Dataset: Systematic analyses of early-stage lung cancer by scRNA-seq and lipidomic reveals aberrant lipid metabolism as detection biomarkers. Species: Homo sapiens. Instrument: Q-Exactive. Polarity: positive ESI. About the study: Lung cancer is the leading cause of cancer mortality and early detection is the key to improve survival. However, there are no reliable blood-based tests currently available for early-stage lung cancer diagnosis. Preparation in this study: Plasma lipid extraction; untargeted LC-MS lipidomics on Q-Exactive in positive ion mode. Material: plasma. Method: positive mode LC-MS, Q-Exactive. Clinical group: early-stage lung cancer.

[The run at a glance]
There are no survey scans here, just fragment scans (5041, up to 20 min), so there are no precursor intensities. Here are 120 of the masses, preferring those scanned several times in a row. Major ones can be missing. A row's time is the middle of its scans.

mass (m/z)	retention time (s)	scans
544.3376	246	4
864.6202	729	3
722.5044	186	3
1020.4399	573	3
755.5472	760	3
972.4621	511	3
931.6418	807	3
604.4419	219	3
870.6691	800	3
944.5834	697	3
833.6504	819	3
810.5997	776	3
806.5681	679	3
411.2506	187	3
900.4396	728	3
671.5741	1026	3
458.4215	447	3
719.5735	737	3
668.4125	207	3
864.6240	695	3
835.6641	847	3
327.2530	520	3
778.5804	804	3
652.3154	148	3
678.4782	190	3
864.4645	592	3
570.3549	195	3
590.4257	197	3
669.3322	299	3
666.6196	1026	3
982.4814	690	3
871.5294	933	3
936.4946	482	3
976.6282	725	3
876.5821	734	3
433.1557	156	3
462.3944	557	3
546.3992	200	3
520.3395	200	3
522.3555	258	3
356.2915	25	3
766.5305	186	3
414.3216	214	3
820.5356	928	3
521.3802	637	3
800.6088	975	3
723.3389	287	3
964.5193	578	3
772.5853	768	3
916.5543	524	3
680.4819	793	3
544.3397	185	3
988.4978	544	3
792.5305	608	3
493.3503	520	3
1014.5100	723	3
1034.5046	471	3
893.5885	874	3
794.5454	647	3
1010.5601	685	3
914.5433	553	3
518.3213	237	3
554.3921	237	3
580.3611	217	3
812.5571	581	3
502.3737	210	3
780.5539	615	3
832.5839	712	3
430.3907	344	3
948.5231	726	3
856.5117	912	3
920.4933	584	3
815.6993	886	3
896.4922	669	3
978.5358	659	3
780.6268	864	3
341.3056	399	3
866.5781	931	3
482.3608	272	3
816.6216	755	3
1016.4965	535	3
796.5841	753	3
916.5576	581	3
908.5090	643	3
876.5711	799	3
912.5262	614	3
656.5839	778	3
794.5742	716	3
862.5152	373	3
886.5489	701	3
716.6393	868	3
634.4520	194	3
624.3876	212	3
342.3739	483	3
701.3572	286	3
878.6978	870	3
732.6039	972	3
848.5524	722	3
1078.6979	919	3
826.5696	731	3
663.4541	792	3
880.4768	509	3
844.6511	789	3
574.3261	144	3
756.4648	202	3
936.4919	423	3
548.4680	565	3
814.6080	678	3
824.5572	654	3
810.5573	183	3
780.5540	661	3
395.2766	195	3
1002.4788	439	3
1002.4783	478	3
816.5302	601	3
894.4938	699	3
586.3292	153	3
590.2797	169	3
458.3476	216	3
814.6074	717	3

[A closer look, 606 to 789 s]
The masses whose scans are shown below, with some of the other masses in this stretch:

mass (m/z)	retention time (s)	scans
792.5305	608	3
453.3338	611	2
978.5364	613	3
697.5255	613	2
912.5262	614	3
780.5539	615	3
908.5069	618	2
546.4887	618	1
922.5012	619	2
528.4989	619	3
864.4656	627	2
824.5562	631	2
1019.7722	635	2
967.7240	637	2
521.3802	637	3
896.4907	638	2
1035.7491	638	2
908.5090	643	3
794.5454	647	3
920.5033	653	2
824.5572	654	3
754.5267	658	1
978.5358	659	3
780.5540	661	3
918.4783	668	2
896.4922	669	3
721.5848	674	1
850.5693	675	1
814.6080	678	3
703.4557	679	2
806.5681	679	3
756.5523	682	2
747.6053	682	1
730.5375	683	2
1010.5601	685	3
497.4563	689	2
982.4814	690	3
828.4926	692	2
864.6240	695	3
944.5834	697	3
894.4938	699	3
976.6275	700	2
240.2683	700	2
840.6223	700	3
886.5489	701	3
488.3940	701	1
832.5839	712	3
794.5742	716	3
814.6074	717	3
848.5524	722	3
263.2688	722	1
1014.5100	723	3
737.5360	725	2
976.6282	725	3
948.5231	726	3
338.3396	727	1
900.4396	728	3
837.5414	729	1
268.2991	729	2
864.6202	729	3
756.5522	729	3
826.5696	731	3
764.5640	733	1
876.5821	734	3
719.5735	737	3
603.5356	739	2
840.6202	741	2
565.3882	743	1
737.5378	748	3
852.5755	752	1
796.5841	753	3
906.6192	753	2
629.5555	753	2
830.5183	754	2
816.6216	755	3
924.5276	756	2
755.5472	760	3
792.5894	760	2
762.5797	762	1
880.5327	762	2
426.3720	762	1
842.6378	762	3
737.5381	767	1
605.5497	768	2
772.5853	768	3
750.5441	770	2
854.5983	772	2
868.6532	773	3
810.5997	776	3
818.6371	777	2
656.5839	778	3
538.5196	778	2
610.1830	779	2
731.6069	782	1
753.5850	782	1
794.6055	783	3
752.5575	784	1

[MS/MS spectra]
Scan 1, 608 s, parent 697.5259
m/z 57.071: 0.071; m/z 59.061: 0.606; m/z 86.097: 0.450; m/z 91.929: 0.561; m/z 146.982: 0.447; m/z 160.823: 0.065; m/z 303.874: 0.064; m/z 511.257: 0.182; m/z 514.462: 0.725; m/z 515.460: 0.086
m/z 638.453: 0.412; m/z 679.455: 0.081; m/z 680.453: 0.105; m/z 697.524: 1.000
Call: Ion C37H75N2NaO6P+, likely [M+Na]+ of C37H75N2O6P; structure open.
Peak assignments: 697.524 = precursor | 638.453 = C34H66NNaO6P+ (C3H9N lost) | 86.097 = C5H12N+ | 59.061 = C2H7N2+ | 57.071 = C4H9+

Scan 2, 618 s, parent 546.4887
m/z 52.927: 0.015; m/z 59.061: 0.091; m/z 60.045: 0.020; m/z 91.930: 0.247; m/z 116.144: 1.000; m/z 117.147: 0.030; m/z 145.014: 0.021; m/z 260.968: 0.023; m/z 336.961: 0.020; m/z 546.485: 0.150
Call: Fragments with one fitting formula: 116.144 C7H18N+, 59.061 C2H7N2+. Candidate ion formulas, none certain: C35H64NO3+, score 0.34. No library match.

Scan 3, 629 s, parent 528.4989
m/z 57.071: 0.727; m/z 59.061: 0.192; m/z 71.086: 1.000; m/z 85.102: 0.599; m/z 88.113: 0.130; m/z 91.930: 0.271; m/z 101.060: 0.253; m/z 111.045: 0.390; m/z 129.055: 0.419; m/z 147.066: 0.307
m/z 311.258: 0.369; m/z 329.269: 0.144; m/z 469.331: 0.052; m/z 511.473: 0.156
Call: Ion C32H66NO4+, likely [M+NH4]+ of C32H62O4; structure open. Likely class: Fatty Acyls.
Peak assignments: 511.473 = C32H63O4+ (NH3 lost) | 329.269 = C19H37O4+ | 147.066 = C6H11O4+ | 129.055 = C6H9O3+ | 111.045 = C6H7O2+ | 101.060 = C5H9O2+ | 85.102 = C6H13+ | 71.086 = C5H11+ | 57.071 = C4H9+
Chance of each structure for C32H62O4 [M+NH4]+: 0.16 bis(11-methyldodecyl) hexanedioate, CC(C)CCCCCCCCCCOC(=O)CCCCC(=O)OCCCCCCCCCCC(C)C | 0.12 ditridecyl hexanedioate, CCCCCCCCCCCCCOC(=O)CCCCC(=O)OCCCCCCCCCCCCC | 0.72 not listed

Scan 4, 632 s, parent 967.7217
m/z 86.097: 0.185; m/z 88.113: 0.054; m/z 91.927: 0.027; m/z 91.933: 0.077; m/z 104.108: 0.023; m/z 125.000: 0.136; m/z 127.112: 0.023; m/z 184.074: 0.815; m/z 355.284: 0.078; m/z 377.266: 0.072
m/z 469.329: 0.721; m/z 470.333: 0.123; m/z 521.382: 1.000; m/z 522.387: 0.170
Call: Fragments with one fitting formula: 88.113 C5H14N+, 86.097 C5H12N+. Formula: undetermined. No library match.

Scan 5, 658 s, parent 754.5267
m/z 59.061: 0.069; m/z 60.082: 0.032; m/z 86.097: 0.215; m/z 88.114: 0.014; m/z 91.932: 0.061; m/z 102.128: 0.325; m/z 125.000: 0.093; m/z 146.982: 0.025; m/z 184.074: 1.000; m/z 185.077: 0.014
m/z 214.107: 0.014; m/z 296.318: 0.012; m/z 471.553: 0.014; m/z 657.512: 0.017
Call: Ion formula probably C40H76NNaO8P+. What was isolated is the M+2 isotope of that ion.

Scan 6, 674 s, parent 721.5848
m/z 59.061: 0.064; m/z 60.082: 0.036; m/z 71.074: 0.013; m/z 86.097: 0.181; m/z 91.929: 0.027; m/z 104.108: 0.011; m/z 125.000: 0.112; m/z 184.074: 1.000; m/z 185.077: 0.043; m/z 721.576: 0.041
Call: Tentatively the lipid SM 34:0;O3 (C39H81N2O7P, [M+H]+). A better scan would help confirm this.
Peak assignments: 125.000 = C2H6O4P+ | 86.097 = C5H12N+ | 59.061 = C2H7N2+

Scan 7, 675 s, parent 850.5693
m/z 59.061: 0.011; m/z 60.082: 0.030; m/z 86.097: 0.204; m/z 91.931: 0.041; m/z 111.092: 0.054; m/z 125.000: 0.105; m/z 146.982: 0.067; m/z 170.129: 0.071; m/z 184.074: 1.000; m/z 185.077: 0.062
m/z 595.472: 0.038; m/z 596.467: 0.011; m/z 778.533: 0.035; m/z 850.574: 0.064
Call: Fragments with one fitting formula: 111.092 C6H11N2+, 86.097 C5H12N+. Formula: undetermined. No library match.

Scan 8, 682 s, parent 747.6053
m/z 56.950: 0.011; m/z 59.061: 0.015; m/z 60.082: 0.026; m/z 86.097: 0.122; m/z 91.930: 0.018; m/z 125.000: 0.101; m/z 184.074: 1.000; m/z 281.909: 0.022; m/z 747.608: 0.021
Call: Fragments with one fitting formula: 86.097 C5H12N+. Candidate ion formulas, none certain: C41H84N2O7P+, score 0.13. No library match.

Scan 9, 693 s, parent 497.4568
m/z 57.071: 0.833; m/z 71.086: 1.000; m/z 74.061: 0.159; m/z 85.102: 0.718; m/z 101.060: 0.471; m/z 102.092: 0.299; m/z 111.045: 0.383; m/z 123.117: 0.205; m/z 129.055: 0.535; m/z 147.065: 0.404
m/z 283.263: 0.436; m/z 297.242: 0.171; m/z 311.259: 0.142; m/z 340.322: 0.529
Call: Ion formula probably C31H61O4+.
Peak assignments: 311.259 = C19H35O3+ | 297.242 = C18H33O3+ | 283.263 = C18H35O2+ | 147.065 = C6H11O4+ | 129.055 = C6H9O3+ | 123.117 = C9H15+ | 111.045 = C6H7O2+ | 101.060 = C5H9O2+ | 85.102 = C6H13+ | 71.086 = C5H11+ | 57.071 = C4H9+

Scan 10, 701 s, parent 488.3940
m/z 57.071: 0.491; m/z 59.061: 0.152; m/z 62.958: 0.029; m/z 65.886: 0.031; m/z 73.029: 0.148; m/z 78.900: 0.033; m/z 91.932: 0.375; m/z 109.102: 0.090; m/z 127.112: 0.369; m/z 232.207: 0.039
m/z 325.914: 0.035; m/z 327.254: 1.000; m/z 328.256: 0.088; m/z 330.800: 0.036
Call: Ion formula probably C27H54NO6+.
Peak assignments: 327.254 = C19H35O4+ | 127.112 = C8H15O+ | 109.102 = C8H13+ | 73.029 = C3H5O2+ | 57.071 = C4H9+

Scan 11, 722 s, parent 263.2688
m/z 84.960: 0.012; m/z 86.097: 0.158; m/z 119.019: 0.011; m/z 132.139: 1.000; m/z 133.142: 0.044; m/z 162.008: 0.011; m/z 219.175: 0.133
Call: Ion formula probably C14H35N2O2+.
Peak assignments: 132.139 = C7H18NO+ | 86.097 = C5H12N+

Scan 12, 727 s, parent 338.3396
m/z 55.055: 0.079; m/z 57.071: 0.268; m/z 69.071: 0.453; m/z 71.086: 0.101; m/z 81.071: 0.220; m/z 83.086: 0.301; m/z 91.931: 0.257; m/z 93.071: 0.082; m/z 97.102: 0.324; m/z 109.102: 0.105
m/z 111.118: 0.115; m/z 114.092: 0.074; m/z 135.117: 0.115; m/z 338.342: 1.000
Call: Ion C22H44NO+, likely [M+H]+ of C22H43NO; structure open.
Peak assignments: 338.342 = precursor | 135.117 = C10H15+ | 114.092 = C6H12NO+ | 111.118 = C8H15+ | 109.102 = C8H13+ | 97.102 = C7H13+ | 93.071 = C7H9+ | 83.086 = C6H11+ | 81.071 = C6H9+ | 71.086 = C5H11+ | 69.071 = C5H9+ | 57.071 = C4H9+ | 55.055 = C4H7+

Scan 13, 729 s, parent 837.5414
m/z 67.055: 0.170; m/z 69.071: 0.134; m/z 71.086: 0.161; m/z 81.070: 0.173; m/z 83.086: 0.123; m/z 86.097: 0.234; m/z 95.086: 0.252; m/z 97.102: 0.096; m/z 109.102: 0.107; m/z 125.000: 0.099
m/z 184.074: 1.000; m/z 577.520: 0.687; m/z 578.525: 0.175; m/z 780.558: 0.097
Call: Fragments with one fitting formula: 109.102 C8H13+, 97.102 C7H13+, 95.086 C7H11+, 86.097 C5H12N+, 83.086 C6H11+, 81.070 C6H9+, 71.086 C5H11+, 69.071 C5H9+, 67.055 C5H7+. Formula: undetermined. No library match.

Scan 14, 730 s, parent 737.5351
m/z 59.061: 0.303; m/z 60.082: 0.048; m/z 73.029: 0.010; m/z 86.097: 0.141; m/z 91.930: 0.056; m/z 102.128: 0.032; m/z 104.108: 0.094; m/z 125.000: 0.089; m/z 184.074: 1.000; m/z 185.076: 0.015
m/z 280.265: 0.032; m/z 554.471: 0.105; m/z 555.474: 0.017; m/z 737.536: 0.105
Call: Fragments with one fitting formula: 104.108 C5H14NO+, 86.097 C5H12N+, 59.061 C2H7N2+. Formula: undetermined. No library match.

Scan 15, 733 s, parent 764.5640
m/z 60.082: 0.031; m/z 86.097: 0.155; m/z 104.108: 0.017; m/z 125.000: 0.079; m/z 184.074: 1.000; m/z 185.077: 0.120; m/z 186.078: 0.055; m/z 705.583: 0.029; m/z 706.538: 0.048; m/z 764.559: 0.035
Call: Likely the lipid PC O-36:6 (C44H78NO7P, [M+H]+).
Peak assignments: 764.559 = precursor | 125.000 = C2H6O4P+ | 86.097 = C5H12N+

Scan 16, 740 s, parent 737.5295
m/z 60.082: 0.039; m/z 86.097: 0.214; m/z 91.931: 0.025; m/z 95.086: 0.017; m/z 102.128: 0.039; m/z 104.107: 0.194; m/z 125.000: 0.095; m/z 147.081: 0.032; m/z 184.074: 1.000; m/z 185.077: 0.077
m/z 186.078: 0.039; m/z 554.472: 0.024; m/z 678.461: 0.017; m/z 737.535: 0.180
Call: Fragments with one fitting formula: 104.107 C5H14NO+, 86.097 C5H12N+. Often a marker: 104.107 (choline); isomers are possible. Formula: undetermined. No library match.

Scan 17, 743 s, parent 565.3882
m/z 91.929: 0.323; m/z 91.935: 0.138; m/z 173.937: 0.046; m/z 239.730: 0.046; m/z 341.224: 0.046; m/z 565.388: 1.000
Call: The ion is C31H58KO6+. This ion alone may not settle the call.

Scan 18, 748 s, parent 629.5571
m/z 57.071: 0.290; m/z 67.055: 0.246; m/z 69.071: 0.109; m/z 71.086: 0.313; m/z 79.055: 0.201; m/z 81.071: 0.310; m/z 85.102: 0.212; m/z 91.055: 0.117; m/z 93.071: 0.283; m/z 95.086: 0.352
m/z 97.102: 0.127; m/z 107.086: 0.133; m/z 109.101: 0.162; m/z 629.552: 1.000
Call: Fragments with one fitting formula: 109.101 C8H13+, 107.086 C8H11+, 97.102 C7H13+, 95.086 C7H11+, 93.071 C7H9+, 91.055 C7H7+, 85.102 C6H13+, 81.071 C6H9+, 79.055 C6H7+, 71.086 C5H11+, 69.071 C5H9+, 67.055 C5H7+, 57.071 C4H9+. Often a marker: 91.055 (benzyl or tropylium); isomers are possible. Formula: undetermined. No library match.

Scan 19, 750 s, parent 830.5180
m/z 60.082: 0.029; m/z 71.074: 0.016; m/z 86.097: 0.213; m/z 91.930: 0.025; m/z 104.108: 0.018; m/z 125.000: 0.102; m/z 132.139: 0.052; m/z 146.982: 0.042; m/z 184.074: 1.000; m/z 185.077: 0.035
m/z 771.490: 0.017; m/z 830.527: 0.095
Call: Fragments with one fitting formula: 132.139 C7H18NO+, 86.097 C5H12N+. Formula: undetermined. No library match.

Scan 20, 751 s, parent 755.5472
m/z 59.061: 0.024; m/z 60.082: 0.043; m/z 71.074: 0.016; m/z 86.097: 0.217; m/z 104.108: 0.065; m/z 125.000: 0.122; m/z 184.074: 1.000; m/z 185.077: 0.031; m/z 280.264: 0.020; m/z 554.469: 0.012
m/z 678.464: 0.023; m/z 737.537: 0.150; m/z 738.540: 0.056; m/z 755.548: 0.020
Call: Neutral losses: H2O to 737.537. Fragments with one fitting formula: 104.108 C5H14NO+, 86.097 C5H12N+. Formula: undetermined. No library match.

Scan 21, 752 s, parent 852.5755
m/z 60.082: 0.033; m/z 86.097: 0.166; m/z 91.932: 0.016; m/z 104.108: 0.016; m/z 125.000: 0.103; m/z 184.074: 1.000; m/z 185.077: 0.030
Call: The ion is C47H83NO10P+. A better scan would help confirm this.
Peak assignments: 125.000 = C2H6O4P+ | 86.097 = C5H12N+

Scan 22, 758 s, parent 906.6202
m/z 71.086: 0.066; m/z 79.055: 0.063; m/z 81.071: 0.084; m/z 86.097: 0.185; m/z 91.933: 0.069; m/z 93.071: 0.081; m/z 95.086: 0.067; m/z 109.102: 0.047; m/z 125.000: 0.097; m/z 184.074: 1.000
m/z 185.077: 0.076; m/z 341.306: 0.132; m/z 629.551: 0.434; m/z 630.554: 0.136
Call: Fragments with one fitting formula: 95.086 C7H11+, 93.071 C7H9+, 86.097 C5H12N+, 81.071 C6H9+, 79.055 C6H7+, 71.086 C5H11+. Formula: undetermined. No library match.

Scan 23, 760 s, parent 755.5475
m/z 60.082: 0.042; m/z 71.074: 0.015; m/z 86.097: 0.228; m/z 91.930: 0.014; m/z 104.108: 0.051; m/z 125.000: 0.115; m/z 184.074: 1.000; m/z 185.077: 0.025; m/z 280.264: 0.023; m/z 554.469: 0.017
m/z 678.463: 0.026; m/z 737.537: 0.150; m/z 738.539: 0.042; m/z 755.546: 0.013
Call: Neutral losses: H2O to 737.537. Fragments with one fitting formula: 104.108 C5H14NO+, 86.097 C5H12N+. Formula: undetermined. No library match.

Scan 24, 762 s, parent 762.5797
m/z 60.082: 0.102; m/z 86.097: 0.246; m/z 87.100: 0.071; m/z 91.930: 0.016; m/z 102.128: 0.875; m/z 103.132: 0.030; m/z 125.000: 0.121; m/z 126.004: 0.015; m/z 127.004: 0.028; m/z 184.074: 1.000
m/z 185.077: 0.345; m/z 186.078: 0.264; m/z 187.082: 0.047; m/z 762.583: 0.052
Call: Fragments with one fitting formula: 102.128 C6H16N+, 86.097 C5H12N+, 60.082 C3H10N+. Formula: undetermined. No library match.

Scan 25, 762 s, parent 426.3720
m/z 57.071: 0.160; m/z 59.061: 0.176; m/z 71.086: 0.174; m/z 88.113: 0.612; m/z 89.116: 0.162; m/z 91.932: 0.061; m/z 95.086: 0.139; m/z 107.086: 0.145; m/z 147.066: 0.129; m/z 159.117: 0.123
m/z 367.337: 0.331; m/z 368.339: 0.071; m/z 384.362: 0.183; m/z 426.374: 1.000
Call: Ion formula probably C29H48NO+. A better scan would help confirm this.
Peak assignments: 426.374 = precursor | 384.362 = C27H46N+ (C2H2O lost) | 367.337 = C27H43+ (C2H5NO lost) | 159.117 = C12H15+ | 107.086 = C8H11+ | 95.086 = C7H11+ | 88.113 = C5H14N+ | 71.086 = C5H11+ | 57.071 = C4H9+

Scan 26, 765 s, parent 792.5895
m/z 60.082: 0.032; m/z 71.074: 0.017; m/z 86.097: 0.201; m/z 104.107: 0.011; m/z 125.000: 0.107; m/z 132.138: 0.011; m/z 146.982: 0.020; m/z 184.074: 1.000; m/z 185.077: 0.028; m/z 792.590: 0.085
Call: Likely the lipid PC O-38:6 (C46H82NO7P, [M+H]+).
Peak assignments: 792.590 = precursor | 125.000 = C2H6O4P+ | 86.097 = C5H12N+

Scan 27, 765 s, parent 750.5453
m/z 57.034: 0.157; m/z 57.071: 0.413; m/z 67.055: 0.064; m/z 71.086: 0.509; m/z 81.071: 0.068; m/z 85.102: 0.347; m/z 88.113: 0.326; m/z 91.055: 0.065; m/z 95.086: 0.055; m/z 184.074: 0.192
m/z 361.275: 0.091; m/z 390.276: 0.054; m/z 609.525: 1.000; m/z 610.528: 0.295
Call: The ion is C43H77NO7P+. Likely class: Glycerophospholipids.
Peak assignments: 390.276 = C20H41NO4P+ | 361.275 = C23H37O3+ | 95.086 = C7H11+ | 91.055 = C7H7+ | 88.113 = C5H14N+ | 85.102 = C6H13+ | 81.071 = C6H9+ | 71.086 = C5H11+ | 67.055 = C5H7+ | 57.071 = C4H9+ | 57.034 = C3H5O+

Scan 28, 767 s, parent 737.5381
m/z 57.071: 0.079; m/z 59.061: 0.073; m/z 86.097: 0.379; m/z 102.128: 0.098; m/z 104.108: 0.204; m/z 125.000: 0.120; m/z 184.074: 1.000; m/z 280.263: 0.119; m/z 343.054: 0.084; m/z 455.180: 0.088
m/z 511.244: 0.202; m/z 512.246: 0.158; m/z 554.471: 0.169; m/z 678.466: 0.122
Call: Neutral losses: C3H9N to 678.466. Fragments with one fitting formula: 104.108 C5H14NO+, 102.128 C6H16N+, 86.097 C5H12N+, 59.061 C2H7N2+, 57.071 C4H9+. Often a marker: 104.108 (choline); isomers are possible. Formula: undetermined. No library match.

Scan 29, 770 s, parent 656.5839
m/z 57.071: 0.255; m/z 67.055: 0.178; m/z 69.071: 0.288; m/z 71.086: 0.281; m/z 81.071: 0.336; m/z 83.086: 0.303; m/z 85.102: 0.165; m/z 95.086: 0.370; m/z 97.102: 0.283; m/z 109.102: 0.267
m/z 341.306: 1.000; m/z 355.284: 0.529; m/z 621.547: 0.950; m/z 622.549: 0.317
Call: Ion formula probably C39H78NO6+.
Peak assignments: 621.547 = C39H73O5+ (H2O + NH3 lost) | 355.284 = C21H39O4+ | 341.306 = C21H41O3+ | 109.102 = C8H13+ | 97.102 = C7H13+ | 95.086 = C7H11+ | 85.102 = C6H13+ | 83.086 = C6H11+ | 81.071 = C6H9+ | 71.086 = C5H11+ | 69.071 = C5H9+ | 67.055 = C5H7+ | 57.071 = C4H9+

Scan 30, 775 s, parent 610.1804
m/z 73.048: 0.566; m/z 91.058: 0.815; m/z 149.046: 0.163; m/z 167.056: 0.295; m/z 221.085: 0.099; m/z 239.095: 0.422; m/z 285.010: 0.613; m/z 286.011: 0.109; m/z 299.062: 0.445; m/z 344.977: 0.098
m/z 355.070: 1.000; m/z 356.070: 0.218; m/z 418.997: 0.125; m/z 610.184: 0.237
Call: Likely siloxane background ion.

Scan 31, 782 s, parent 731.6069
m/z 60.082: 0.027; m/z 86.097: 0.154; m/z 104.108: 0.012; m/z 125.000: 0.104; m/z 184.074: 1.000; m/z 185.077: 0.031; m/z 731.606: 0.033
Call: Lipid: SM 36:1;O2 (C41H83N2O6P, [M+H]+).
Peak assignments: 731.606 = precursor | 125.000 = C2H6O4P+ | 86.097 = C5H12N+

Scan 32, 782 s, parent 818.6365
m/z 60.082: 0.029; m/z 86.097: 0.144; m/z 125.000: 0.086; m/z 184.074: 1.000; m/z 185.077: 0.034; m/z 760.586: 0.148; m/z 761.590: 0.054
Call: Ion formula probably C47H90NNaO6P+. This ion alone may not settle the call.
Peak assignments: 86.097 = C5H12N+

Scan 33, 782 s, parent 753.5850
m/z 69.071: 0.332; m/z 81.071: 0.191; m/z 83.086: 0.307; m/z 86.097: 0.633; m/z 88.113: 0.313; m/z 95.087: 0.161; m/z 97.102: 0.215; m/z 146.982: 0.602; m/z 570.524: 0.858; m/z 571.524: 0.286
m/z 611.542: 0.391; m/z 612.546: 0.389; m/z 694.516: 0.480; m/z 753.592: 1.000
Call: Appears at about the same time as scan 31, and the two masses fit one molecule, C41H83N2O6P, as [M+H]+ there and [M+Na]+ here. Likely the lipid SM 36:1;O2 (C41H83N2O6P, [M+Na]+).
Peak assignments: 753.592 = precursor | 694.516 = C38H74NNaO6P+ (C3H9N lost) | 612.546 = C35H76NNaO3P+ | 146.982 = C2H5NaO4P+ | 97.102 = C7H13+ | 95.087 = C7H11+ | 88.113 = C5H14N+ | 86.097 = C5H12N+ | 83.086 = C6H11+ | 81.071 = C6H9+ | 69.071 = C5H9+

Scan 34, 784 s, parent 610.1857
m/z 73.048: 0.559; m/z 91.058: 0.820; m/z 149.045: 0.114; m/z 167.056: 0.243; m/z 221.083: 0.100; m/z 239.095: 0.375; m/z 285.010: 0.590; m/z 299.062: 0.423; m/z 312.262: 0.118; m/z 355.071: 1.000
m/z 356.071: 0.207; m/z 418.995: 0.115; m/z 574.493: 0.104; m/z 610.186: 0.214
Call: Likely siloxane background ion.

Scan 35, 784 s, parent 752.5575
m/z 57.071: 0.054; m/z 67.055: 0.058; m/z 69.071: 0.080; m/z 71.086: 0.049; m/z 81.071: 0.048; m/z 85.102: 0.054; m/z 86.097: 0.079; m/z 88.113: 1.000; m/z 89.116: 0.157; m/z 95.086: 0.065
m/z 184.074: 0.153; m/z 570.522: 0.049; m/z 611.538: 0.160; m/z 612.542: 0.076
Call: Ion formula probably C43H79NO7P+. A better scan would help confirm this.
Peak assignments: 95.086 = C7H11+ | 88.113 = C5H14N+ | 86.097 = C5H12N+ | 85.102 = C6H13+ | 81.071 = C6H9+ | 71.086 = C5H11+ | 69.071 = C5H9+ | 67.055 = C5H7+ | 57.071 = C4H9+

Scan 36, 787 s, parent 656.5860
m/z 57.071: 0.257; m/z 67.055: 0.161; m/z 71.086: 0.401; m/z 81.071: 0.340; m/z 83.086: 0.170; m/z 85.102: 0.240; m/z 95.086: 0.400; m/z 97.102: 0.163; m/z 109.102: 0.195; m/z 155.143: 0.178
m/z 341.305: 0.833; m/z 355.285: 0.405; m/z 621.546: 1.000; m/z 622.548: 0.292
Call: Ion formula probably C39H78NO6+.
Peak assignments: 621.546 = C39H73O5+ (H2O + NH3 lost) | 355.285 = C21H39O4+ | 341.305 = C21H41O3+ | 155.143 = C10H19O+ | 109.102 = C8H13+ | 97.102 = C7H13+ | 95.086 = C7H11+ | 85.102 = C6H13+ | 83.086 = C6H11+ | 81.071 = C6H9+ | 71.086 = C5H11+ | 67.055 = C5H7+ | 57.071 = C4H9+

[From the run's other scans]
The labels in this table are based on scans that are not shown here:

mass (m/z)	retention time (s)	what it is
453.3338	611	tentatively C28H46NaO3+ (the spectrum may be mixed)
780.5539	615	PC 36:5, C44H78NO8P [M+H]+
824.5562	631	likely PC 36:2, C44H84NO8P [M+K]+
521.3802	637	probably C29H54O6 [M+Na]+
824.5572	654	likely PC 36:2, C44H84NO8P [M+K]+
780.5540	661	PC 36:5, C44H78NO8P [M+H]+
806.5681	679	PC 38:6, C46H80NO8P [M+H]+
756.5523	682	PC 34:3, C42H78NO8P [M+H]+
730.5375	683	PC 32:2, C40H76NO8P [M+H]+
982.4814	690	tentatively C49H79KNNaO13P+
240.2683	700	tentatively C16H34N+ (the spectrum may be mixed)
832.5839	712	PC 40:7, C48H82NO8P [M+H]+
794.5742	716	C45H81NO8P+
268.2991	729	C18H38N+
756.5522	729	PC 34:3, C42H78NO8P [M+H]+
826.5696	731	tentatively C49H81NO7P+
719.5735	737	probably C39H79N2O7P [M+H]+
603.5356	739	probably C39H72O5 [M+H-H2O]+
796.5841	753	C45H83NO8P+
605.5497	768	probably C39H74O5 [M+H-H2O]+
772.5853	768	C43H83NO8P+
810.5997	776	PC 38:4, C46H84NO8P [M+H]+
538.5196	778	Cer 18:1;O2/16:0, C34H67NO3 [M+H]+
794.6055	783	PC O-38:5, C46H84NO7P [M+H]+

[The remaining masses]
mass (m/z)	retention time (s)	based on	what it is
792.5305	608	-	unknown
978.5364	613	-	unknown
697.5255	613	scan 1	probably C37H75N2O6P [M+Na]+
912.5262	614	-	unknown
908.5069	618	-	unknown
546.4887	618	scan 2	unknown
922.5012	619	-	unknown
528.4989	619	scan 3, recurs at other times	probably C32H62O4 [M+NH4]+ (perhaps background, or a peak's tail)
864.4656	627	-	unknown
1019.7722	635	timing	probably [2M+Na]+ of the molecule that gives 521.3802 (C29H54O6)
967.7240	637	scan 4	unknown
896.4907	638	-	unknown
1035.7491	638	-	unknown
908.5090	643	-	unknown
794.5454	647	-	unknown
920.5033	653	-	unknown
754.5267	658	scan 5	perhaps an isotope peak of C40H76NNaO8P+
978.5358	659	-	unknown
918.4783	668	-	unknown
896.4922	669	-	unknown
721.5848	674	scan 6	tentatively SM 34:0;O3, C39H81N2O7P [M+H]+
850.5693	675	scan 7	unknown
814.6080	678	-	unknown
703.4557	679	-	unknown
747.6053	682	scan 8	unknown
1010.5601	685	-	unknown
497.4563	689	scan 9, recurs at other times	tentatively C31H61O4+ (perhaps background, or a peak's tail)
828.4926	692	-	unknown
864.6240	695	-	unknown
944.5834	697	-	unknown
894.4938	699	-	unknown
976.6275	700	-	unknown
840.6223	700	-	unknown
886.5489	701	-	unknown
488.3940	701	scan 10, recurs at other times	tentatively C27H54NO6+ (perhaps background, or a peak's tail)
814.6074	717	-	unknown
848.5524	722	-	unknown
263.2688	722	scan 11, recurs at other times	tentatively C14H35N2O2+ (perhaps background, or a peak's tail)
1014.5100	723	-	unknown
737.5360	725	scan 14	unknown
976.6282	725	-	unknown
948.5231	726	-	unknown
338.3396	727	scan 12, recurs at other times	probably C22H43NO [M+H]+ (perhaps background, or a peak's tail)
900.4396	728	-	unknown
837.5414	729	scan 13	unknown
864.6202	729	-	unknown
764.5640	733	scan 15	likely PC O-36:6, C44H78NO7P [M+H]+
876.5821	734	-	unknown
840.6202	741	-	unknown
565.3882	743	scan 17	probably C31H58KO6+
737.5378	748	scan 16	unknown
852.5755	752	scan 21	probably C47H83NO10P+
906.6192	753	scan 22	unknown
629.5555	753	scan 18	unknown
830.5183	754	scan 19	unknown
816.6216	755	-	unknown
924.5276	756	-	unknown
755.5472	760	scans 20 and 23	unknown
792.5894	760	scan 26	likely PC O-38:6, C46H82NO7P [M+H]+
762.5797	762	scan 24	unknown
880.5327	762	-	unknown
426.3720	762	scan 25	tentatively C29H48NO+
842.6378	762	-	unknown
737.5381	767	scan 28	unknown
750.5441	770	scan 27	C43H77NO7P+
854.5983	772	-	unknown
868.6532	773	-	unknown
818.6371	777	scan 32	tentatively C47H90NNaO6P+
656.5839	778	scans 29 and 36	tentatively C39H78NO6+
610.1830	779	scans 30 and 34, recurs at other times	probably a siloxane background ion (perhaps background, or a peak's tail)
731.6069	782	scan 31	SM 36:1;O2, C41H83N2O6P [M+H]+
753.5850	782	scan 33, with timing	probably [M+Na]+ of the molecule that gives 731.6069 (SM 36:1;O2)
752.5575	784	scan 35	tentatively C43H79NO7P+

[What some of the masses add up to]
- At 637 s, 2 masses probably come from one molecule, C29H54O6: 521.3802 [M+Na]+ and 1019.7722 [2M+Na]+.
- At 782 s, 2 masses probably come from one molecule, SM 36:1;O2 (C41H83N2O6P): 731.6069 [M+H]+ and 753.5850 [M+Na]+.